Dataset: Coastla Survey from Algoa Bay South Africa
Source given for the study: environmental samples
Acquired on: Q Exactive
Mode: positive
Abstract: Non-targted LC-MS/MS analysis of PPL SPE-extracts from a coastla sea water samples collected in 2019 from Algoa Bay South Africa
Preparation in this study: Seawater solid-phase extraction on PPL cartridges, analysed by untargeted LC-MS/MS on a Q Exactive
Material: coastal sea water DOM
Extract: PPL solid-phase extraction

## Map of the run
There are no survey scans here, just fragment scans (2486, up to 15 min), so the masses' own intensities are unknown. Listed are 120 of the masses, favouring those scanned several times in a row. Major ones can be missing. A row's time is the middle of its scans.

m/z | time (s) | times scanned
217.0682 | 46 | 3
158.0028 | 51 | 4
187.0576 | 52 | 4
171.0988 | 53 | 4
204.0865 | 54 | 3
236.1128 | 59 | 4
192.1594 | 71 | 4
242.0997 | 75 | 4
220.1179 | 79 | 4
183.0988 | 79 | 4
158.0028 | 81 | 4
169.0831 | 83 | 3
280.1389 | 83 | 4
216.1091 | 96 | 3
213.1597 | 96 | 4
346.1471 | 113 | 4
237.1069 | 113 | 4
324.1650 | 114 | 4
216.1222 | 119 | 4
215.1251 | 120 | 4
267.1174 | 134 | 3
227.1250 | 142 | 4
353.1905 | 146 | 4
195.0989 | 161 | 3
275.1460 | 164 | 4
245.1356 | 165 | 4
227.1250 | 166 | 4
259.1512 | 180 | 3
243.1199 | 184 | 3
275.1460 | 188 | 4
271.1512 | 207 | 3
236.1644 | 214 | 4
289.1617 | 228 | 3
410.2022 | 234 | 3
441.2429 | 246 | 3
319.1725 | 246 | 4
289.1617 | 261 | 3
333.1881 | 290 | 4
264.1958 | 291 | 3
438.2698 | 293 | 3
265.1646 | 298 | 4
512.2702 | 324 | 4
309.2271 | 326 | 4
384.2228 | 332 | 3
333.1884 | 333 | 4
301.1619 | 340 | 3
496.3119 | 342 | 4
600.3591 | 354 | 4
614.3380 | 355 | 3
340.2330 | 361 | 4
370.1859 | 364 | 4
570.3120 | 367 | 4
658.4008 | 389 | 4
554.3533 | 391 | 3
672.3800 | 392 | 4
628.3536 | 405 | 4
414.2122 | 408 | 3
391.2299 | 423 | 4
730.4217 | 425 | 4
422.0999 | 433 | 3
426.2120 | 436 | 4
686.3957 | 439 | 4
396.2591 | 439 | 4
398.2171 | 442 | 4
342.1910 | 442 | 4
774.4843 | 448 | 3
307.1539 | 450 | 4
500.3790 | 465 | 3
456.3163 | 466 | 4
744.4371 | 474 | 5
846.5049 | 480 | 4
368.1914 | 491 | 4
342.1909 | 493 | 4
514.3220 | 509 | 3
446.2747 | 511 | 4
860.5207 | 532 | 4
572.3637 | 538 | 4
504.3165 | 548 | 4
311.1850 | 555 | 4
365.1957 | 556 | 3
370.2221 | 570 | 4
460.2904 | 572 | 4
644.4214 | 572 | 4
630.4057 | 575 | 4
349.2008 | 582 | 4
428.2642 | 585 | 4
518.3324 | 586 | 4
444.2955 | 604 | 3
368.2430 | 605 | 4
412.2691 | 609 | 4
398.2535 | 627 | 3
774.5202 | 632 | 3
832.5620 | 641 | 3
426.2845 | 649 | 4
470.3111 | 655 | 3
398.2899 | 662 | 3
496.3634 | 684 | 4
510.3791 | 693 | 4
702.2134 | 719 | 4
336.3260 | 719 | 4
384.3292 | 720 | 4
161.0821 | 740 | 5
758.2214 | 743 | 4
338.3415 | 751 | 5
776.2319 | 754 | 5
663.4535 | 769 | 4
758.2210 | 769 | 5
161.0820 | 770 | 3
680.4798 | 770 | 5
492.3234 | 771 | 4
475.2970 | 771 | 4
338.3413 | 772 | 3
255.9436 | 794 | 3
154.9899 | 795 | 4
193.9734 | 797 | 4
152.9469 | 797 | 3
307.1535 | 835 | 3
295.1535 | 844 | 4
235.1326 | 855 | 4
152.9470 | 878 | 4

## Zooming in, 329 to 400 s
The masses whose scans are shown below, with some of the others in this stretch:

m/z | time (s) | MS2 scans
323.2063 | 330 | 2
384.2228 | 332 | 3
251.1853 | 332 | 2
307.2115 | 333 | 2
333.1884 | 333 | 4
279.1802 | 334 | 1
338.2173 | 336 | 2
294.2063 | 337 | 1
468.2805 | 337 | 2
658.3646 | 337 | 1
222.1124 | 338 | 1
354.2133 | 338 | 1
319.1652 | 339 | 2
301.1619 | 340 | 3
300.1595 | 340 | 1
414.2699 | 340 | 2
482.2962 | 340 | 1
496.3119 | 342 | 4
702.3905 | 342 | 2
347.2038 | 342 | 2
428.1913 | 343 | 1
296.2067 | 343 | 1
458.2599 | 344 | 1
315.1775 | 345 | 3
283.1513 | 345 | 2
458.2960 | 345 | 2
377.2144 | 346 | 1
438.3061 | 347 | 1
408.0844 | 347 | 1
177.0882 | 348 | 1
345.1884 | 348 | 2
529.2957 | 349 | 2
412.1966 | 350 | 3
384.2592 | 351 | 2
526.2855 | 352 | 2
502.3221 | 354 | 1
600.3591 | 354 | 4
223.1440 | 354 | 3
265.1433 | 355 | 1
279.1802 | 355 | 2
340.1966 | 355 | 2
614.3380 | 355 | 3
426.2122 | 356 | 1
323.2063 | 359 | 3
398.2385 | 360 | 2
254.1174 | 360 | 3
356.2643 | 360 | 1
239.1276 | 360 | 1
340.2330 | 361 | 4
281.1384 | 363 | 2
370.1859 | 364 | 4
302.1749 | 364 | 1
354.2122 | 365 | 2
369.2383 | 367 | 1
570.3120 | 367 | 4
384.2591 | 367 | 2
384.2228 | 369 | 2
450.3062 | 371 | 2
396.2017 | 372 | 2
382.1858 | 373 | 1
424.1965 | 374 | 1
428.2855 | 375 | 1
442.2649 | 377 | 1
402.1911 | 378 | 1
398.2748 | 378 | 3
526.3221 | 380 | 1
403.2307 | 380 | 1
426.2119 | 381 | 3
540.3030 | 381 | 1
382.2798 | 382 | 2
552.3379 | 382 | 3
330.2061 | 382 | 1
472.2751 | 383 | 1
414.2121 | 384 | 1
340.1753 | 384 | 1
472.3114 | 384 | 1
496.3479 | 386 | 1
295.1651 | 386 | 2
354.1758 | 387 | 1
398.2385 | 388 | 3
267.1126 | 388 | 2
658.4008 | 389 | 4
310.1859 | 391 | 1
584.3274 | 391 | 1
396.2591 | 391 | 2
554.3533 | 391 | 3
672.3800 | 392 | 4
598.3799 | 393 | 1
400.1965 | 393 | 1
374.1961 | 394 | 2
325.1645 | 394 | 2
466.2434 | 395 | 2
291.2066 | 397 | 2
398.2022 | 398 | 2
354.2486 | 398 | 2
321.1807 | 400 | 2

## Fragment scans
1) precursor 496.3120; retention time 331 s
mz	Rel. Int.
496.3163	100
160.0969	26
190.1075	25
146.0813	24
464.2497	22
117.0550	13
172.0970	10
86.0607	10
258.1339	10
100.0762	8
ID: Fragments with one fitting formula: 172.0970 C8H14NO3+, 160.0969 C7H14NO3+, 146.0813 C6H12NO3+, 117.0550 C5H9O3+, 86.0607 C4H8NO+. Tentative formulas, best first: C23H46NO10+ 0.90; C24H50NO5S2+ 0.09.

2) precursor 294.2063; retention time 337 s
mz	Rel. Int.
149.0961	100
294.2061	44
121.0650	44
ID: Fragment formulas: 149.0961 C10H13O+, 121.0650 C8H9O+. The ion is C17H28NO3+. Estimated probability 1.00.

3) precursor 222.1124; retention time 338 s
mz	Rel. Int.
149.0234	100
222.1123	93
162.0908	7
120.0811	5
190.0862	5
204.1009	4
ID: Fragment formulas: 162.0908 C10H12NO+, 149.0234 C8H5O3+. The ion is C12H16NO3+. Estimated probability 1.00.

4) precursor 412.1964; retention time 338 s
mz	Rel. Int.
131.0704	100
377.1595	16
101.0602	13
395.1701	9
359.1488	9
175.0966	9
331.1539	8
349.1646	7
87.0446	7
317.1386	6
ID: Fragments: 377.1595 C20H25O7+, 131.0704 C6H11O3+. Best ion formula, uncertain: C20H30NO8+. Estimated probability 0.56.

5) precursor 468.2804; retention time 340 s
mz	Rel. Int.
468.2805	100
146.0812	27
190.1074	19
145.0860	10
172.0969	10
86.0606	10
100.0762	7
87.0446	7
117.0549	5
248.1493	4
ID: Fragment formulas: 190.1074 C8H16NO4+, 145.0860 C7H13O3+. Level 4: C21H42NO10+.

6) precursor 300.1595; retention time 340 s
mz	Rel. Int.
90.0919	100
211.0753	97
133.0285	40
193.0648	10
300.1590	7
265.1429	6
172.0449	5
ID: Peaks explained: 211.0753 C14H11O2+, 133.0285 C8H5O2+, 90.0919 C4H12NO+. C18H22NO3+; most likely C18H21NO3 as [M+H]+. No structure assigned. Estimated probability 0.98. Likely class: Benzene and substituted derivatives.
Chance of each structure for C18H21NO3 [M+H]+: 2-[2-(dimethylamino)ethoxy]-2,2-diphenylacetic acid, CN(C)CCOC(C(=O)O)(c1ccccc1)c1ccccc1 (in silico) (0.07); 2-[2-(dimethylamino)ethoxy-phenylmethyl]benzoic acid, CN(C)CCOC(c1ccccc1)c1ccccc1C(=O)O (0.06); not listed (0.87)

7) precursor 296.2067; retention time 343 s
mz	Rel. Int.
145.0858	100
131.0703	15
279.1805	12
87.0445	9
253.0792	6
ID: C13H30NO6+; most likely C13H26O6 as [M+NH4]+. No structure assigned. Estimated probability 0.97.

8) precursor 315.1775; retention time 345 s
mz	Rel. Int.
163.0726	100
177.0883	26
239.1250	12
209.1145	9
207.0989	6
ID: The ion is C12H23N6O4+. Another ion of the same compound would help confirm this. Estimated probability 0.91.

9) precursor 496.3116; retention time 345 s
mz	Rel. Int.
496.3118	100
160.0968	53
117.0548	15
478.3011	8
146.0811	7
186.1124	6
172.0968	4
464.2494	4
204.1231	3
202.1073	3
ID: Fragments: 160.0968 C7H14NO3+, 117.0548 C5H9O3+. The ion is C23H46NO10+. Estimated probability 0.98.

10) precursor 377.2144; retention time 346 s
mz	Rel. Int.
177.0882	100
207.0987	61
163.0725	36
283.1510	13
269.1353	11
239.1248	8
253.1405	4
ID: Assigned ions: 283.1510 C11H19N6O3+, 253.1405 C9H21N2O6+, 239.1248 C8H19N2O6+. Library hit: COCN(CO)c1nc(N(COC)COC)nc(N(COC)COC)n1; C14H28N6O6; [M+H]+.

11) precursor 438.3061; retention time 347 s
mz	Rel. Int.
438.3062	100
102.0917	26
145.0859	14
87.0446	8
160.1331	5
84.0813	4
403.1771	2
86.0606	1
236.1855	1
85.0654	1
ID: Fragments: 160.1331 C8H18NO2+, 145.0859 C7H13O3+, 102.0917 C5H12NO+, 87.0446 C4H7O2+, 86.0606 C4H8NO+, 84.0813 C5H10N+. The ion is best explained as C21H44NO8+.

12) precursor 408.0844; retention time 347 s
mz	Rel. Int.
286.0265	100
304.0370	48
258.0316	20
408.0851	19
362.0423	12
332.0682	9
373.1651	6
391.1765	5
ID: Mass differences fit C2H6O to 362.0423. Fragments: 304.0370 C15H11ClNO4+, 286.0265 C15H9ClNO3+. [M+H]+ of C19H18ClNO7; a weak lead is CCOC(=O)c1c(COCC(=O)O)nc(C)c(C(=O)O)c1-c1ccccc1Cl or something close to it. Estimated probability 0.52. Likely class: Benzene and substituted derivatives.
Chance of each structure for C19H18ClNO7 [M+H]+: CCOC(=O)c1c(COCC(=O)O)nc(C)c(C(=O)O)c1-c1ccccc1Cl (0.41); not listed (0.59)

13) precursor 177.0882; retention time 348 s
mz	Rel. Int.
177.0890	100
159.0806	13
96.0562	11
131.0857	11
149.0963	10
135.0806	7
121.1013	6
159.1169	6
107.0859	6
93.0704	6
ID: Fragments with one fitting formula: 135.0806 C9H11O+, 121.1013 C9H13+, 107.0859 C8H11+, 96.0562 C4H6N3+, 93.0704 C7H9+.

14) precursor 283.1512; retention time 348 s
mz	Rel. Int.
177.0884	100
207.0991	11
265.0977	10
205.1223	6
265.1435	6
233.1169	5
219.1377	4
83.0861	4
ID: The ion is C11H19N6O3+. Another ion of the same compound would help confirm this. Estimated probability 0.91.

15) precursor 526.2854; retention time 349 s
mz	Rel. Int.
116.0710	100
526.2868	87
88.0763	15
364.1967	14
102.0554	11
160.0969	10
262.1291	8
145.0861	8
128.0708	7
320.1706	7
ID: Precursor ion composition C23H44NO12+; no structure assigned.

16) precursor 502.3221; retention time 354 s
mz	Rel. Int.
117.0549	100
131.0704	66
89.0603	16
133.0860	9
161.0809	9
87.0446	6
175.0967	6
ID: Fragment formulas: 131.0704 C6H11O3+, 117.0549 C5H9O3+, 89.0603 C4H9O2+. C22H48NO11+; most likely C22H44O11 as [M+NH4]+. No structure assigned. Estimated probability 0.99.
Chance of each structure for C22H44O11 [M+NH4]+: COC(=O)COCCOCCOCCOCCOCCOCCOCCOCCOC(C)C (0.23); CCOCCOCCOCCOCCOCCOCCOCCOCCOCCC(=O)OC (0.18); CCOC(=O)CCOCCOCCOCCOCCOCCOCCOCCOCCOC (0.09); not listed (0.50)

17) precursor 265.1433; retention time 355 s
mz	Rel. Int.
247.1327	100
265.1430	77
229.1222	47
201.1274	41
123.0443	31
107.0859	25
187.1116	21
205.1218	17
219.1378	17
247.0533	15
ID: Fragments: 247.1327 C15H19O3+, 229.1222 C15H17O2+, 201.1274 C14H17O+, 187.1116 C13H15O+, 123.0443 C7H7O2+, 107.0859 C8H11+. The ion is C15H21O4+. Estimated probability 1.00.

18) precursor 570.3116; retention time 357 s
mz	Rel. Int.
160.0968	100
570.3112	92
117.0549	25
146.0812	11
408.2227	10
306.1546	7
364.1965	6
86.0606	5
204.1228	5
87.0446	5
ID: Formula only (level 4): ion C25H48NO13+; adduct uncertain.

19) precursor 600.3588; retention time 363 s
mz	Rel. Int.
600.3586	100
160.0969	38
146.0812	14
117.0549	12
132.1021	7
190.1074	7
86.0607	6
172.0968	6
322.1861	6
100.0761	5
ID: Fragment formulas: 190.1074 C8H16NO4+, 160.0969 C7H14NO3+, 146.0812 C6H12NO3+, 132.1021 C6H14NO2+, 117.0549 C5H9O3+, 86.0607 C4H8NO+. Level 4: C27H54NO13+.

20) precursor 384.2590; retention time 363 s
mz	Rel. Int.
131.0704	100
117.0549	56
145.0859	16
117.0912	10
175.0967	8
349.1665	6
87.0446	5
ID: Peaks explained: 131.0704 C6H11O3+, 117.0549 C5H9O3+. C17H38NO8+; most likely C17H34O8 as [M+NH4]+. No structure assigned. Estimated probability 0.98.

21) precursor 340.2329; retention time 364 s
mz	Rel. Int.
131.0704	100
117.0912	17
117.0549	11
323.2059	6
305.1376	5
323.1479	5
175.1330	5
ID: Peaks explained: 131.0704 C6H11O3+, 117.0912 C6H13O2+. C15H34NO7+; most likely C15H30O7 as [M+NH4]+. No structure assigned. Estimated probability 0.96.

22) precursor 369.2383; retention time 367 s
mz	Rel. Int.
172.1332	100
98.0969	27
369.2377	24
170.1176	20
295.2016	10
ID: [M+H]+ of C19H32N2O5; probably Perindopril, CCCC(NC(C)C(=O)N1C(C(=O)O)CC2CCCCC21)C(=O)OCC or a near isomer. Estimated probability 0.71. Likely class: Carboxylic acids and derivatives.

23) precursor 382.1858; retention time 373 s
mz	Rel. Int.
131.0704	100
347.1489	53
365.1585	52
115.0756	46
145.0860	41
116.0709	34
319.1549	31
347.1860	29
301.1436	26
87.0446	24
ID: Assigned ions: 347.1489 C19H23O6+, 131.0704 C6H11O3+, 115.0756 C6H11O2+. The ion is C19H28NO7+. Estimated probability 1.00.

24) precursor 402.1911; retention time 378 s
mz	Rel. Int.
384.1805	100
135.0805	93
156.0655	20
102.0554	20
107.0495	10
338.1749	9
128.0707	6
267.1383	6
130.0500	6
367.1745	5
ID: Assigned ions: 384.1805 C22H26NO5+, 338.1749 C21H24NO3+, 156.0655 C7H10NO3+, 135.0805 C9H11O+, 107.0495 C7H7O+, 102.0554 C4H8NO2+. C22H28NO6+; most likely C22H27NO6 as [M+H]+. No structure assigned. Estimated probability 0.96.

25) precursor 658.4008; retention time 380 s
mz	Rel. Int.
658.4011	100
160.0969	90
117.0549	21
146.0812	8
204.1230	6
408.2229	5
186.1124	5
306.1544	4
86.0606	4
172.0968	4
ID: Assigned ions: 160.0969 C7H14NO3+, 146.0812 C6H12NO3+, 117.0549 C5H9O3+. C30H60NO14+; most likely C30H59NO14 as [M+H]+. No structure assigned. Estimated probability 0.90.

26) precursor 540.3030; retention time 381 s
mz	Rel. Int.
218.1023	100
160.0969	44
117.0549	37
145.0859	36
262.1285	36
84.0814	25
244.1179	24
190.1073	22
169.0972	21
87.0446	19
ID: Fragments with one fitting formula: 169.0972 C8H13N2O2+, 160.0969 C7H14NO3+, 145.0859 C7H13O3+, 117.0549 C5H9O3+, 84.0814 C5H10N+. Possible markers: 84.0814 (lysine or pipecolate immonium).

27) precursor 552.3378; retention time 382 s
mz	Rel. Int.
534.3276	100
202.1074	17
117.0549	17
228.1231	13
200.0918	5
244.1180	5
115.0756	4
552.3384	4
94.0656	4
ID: Fragment formulas: 534.3276 C26H48NO10+, 202.1074 C9H16NO4+. C26H50NO11+; most likely C26H49NO11 as [M+H]+. No structure assigned. Estimated probability 0.94.

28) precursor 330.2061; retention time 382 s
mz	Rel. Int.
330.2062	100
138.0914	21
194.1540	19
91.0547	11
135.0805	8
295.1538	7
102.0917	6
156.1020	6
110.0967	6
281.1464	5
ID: Fragments: 194.1540 C12H20NO+, 138.0914 C8H12NO+, 91.0547 C7H7+. The ion is C20H28NO3+. Estimated probability 0.99.
Chance of each structure for C20H28NO3 [M]+: CCCC[N+]1(C)C2CC(OC(=O)Cc3ccccc3)CC1C1OC12 (0.14); not listed (0.86)

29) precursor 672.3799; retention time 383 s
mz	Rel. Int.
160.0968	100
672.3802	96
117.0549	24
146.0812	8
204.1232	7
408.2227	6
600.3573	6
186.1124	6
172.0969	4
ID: Assigned ions: 160.0968 C7H14NO3+, 146.0812 C6H12NO3+, 117.0549 C5H9O3+. Best ion formula, uncertain: C30H58NO15+. Estimated probability 0.75.

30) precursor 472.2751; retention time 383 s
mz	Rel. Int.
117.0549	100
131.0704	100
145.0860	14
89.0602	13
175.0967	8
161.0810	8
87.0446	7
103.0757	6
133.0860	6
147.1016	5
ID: Fragment formulas: 131.0704 C6H11O3+, 117.0549 C5H9O3+. C20H42NO11+; most likely C20H38O11 as [M+NH4]+. No structure assigned. Estimated probability 0.97. Likely class: Carboxylic acids and derivatives.
Chance of each structure for C20H38O11 [M+NH4]+: CCOC(=O)CCOCCOCCOCCOCCOCCOCCOCC(=O)OC (0.17); COC(=O)CCOCCOCCOCCOCCOCCOCCOCCC(=O)OC (0.16); CCOC(=O)COCCOCCOCCOCCOCCOCCOCC(=O)OCC (0.09); not listed (0.58)

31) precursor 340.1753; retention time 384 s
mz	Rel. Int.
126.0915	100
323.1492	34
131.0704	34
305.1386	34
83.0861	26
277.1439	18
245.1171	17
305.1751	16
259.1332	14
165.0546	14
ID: Assigned product ions: 323.1492 C17H23O6+, 305.1386 C17H21O5+, 277.1439 C16H21O4+, 245.1171 C15H17O3+, 131.0704 C6H11O3+, 83.0861 C6H11+. The ion is C17H26NO6+. Estimated probability 1.00.

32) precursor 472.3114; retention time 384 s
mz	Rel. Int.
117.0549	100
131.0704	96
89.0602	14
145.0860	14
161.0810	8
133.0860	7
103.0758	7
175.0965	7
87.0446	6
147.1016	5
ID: Assigned ions: 131.0704 C6H11O3+, 117.0549 C5H9O3+. C21H46NO10+; most likely C21H42O10 as [M+NH4]+. No structure assigned. Estimated probability 0.97. Likely class: Carboxylic acids and derivatives.
Chance of each structure for C21H42O10 [M+NH4]+: COC(=O)CCOCCOCCOCCOCCOCCOCCOCCOC(C)C (0.25); CCOCCOCCOCCOCCOCCOCCOCCOCCC(=O)OCC (0.12); CCCOCCOCCOCCOCCOCCOCCOCCOCCC(=O)OC (0.03); not listed (0.60)

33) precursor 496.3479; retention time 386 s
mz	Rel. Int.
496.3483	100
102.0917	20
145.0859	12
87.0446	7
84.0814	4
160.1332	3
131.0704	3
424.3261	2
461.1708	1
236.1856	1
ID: Assigned product ions: 145.0859 C7H13O3+, 102.0917 C5H12NO+, 87.0446 C4H7O2+, 84.0814 C5H10N+. Precursor ion composition C24H50NO9+; no structure assigned.

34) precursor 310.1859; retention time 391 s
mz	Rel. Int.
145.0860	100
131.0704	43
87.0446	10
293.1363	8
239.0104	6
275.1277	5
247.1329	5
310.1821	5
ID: C13H28NO7+; most likely C13H24O7 as [M+NH4]+. No structure assigned. Estimated probability 0.97.

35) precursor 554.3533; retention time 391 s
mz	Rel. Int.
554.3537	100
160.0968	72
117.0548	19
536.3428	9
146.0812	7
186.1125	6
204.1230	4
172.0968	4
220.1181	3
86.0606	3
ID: Peaks explained: 536.3428 C26H50NO10+, 160.0968 C7H14NO3+, 117.0548 C5H9O3+. C26H52NO11+; most likely C26H51NO11 as [M+H]+. No structure assigned. Estimated probability 0.87.

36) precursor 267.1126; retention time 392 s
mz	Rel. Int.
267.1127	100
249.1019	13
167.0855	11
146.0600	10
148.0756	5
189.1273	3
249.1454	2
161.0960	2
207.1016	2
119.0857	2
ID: Peaks explained: 249.1019 C16H13N2O+, 167.0855 C13H11+, 148.0756 C9H10NO+, 146.0600 C9H8NO+. C16H15N2O2+; most likely C16H14N2O2 as [M+H]+. No structure assigned. Estimated probability 0.85.

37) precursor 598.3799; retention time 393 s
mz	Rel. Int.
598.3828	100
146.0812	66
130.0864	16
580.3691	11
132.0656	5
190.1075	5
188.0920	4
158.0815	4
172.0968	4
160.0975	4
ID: Assigned product ions: 580.3691 C28H54NO11+, 190.1075 C8H16NO4+, 188.0920 C8H14NO4+, 146.0812 C6H12NO3+, 132.0656 C5H10NO3+, 130.0864 C6H12NO2+. Best formula C28H55NO12 as [M+H]+; not identified further.

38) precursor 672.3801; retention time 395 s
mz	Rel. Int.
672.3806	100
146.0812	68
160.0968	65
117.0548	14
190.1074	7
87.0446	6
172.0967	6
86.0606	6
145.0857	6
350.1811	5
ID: Best ion formula, uncertain: C30H58NO15+. This scan alone may not settle the call. Estimated probability 0.74.

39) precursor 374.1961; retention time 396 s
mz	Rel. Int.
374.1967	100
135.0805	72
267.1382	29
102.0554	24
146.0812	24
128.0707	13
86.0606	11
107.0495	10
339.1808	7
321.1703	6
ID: Fragments: 267.1382 C18H19O2+, 146.0812 C6H12NO3+, 135.0805 C9H11O+, 102.0554 C4H8NO2+. C21H28NO5+; most likely C21H27NO5 as [M+H]+. No structure assigned. Estimated probability 0.98.

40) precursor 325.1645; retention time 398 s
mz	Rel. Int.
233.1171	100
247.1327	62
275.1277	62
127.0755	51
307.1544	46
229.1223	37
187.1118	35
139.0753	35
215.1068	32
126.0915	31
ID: Mass differences fit H2O to 307.1544. C17H25O6+; most likely C17H24O6 as [M+H]+. No structure assigned. Estimated probability 0.73.

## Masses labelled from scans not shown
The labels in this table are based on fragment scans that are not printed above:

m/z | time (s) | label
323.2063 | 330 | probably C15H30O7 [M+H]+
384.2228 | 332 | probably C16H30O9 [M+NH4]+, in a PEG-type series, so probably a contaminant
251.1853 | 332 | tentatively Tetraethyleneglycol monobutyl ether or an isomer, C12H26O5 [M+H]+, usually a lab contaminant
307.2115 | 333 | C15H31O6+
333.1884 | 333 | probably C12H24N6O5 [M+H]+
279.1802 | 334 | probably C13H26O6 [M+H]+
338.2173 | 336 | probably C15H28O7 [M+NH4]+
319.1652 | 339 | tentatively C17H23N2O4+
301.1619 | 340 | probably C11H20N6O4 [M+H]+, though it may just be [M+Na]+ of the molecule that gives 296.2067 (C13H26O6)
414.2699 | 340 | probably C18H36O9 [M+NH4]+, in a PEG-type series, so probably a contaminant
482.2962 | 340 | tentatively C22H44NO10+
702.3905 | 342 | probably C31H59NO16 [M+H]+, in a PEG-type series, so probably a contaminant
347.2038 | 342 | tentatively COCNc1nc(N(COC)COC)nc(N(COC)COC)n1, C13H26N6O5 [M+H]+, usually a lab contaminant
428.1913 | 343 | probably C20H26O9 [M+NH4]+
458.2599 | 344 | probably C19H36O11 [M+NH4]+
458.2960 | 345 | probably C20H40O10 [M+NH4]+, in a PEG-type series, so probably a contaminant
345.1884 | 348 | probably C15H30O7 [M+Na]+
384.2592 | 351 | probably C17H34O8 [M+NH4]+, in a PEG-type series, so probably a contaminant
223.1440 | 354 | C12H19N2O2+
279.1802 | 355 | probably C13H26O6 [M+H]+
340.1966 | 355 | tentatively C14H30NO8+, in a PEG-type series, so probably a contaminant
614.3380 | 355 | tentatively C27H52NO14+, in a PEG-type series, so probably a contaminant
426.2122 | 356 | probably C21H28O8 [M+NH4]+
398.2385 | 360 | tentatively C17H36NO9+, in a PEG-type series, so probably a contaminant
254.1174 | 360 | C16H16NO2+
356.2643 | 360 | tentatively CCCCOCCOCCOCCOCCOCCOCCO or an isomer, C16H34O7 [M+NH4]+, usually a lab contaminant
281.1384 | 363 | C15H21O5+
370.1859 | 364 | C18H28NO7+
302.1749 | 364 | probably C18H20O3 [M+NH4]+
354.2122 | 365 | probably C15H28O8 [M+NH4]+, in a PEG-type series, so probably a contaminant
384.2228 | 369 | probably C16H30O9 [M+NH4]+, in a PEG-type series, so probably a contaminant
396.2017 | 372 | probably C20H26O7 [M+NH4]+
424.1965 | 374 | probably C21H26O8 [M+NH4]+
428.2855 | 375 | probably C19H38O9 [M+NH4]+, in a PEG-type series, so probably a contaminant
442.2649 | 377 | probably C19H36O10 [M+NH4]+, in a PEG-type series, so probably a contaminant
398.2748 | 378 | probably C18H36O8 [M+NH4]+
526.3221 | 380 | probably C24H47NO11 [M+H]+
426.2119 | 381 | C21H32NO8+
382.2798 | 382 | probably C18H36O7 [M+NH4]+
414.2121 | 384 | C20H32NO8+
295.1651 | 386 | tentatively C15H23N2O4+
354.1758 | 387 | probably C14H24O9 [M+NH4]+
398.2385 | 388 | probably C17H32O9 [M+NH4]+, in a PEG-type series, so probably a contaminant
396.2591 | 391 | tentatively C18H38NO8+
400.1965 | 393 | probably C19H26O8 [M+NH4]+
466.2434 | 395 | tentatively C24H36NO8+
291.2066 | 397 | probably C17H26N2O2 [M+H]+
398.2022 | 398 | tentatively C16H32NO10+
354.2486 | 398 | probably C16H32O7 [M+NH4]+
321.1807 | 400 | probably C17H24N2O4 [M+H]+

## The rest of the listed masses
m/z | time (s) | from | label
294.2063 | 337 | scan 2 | C17H28NO3+
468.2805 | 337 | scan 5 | C21H42NO10+
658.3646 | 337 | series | probably a PEG-type polymer or detergent, in a series with steps of C2H4O
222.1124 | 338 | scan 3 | C12H16NO3+
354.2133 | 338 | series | probably a PEG-type polymer or detergent, in a series with steps of C2H4O
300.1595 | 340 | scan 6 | probably C18H21NO3 [M+H]+
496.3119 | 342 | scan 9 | C23H46NO10+
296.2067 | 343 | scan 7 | probably C13H26O6 [M+NH4]+, in a PEG-type series, so probably a contaminant
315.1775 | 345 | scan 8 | probably C12H23N6O4+
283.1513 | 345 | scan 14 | probably C11H19N6O3+
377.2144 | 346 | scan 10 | putatively COCN(CO)c1nc(N(COC)COC)nc(N(COC)COC)n1, C14H28N6O6 [M+H]+, usually a lab contaminant
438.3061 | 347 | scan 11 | C21H44NO8+
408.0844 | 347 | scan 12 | tentatively CCOC(=O)c1c(COCC(=O)O)nc(C)c(C(=O)O)c1-c1ccccc1Cl or an isomer, C19H18ClNO7 [M+H]+
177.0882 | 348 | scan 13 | not assigned
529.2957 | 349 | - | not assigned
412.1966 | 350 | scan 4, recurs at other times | tentatively C20H30NO8+ (perhaps background, or a peak's tail)
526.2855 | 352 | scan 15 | C23H44NO12+, in a PEG-type series, so probably a contaminant
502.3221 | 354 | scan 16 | probably C22H44O11 [M+NH4]+, in a PEG-type series, so probably a contaminant
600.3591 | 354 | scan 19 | C27H54NO13+
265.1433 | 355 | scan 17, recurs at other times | C15H21O4+ (perhaps background, or a peak's tail)
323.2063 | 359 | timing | probably [M+H]+ of the molecule that gives 340.2330 (C15H30O7), in a PEG-type series, so probably a contaminant
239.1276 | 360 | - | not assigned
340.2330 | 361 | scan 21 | probably C15H30O7 [M+NH4]+, in a PEG-type series, so probably a contaminant
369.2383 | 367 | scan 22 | likely Perindopril or an isomer, C19H32N2O5 [M+H]+
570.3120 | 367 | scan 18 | C25H48NO13+, in a PEG-type series, so probably a contaminant
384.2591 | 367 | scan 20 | probably C17H34O8 [M+NH4]+, in a PEG-type series, so probably a contaminant
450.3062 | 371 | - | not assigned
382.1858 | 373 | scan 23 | C19H28NO7+
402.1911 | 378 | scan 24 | probably C22H27NO6 [M+H]+
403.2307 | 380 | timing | probably [M+Na]+ of the molecule that gives 398.2748 (C18H36O8)
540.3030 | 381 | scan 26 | not assigned
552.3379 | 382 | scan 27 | probably C26H49NO11 [M+H]+
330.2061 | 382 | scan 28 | C20H28NO3+
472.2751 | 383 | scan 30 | probably C20H38O11 [M+NH4]+, in a PEG-type series, so probably a contaminant
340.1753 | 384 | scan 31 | C17H26NO6+
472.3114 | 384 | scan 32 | probably C21H42O10 [M+NH4]+, in a PEG-type series, so probably a contaminant
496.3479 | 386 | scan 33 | C24H50NO9+
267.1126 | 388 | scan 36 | probably C16H14N2O2 [M+H]+
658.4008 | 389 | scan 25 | probably C30H59NO14 [M+H]+
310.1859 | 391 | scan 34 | probably C13H24O7 [M+NH4]+, in a PEG-type series, so probably a contaminant
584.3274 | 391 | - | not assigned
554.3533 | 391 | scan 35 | probably C26H51NO11 [M+H]+
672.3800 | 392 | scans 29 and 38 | tentatively C30H58NO15+
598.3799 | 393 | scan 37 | probably C28H55NO12 [M+H]+
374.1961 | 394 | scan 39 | probably C21H27NO5 [M+H]+
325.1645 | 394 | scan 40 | probably C17H24O6 [M+H]+

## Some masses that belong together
- At 361 s, 2 masses probably come from one molecule, C15H30O7, in a PEG-type series, so probably a contaminant: 340.2330 [M+NH4]+ and 323.2063 [M+H]+.
- At 378 s, 2 masses probably come from one molecule, C18H36O8: 398.2748 [M+NH4]+ and 403.2307 [M+Na]+.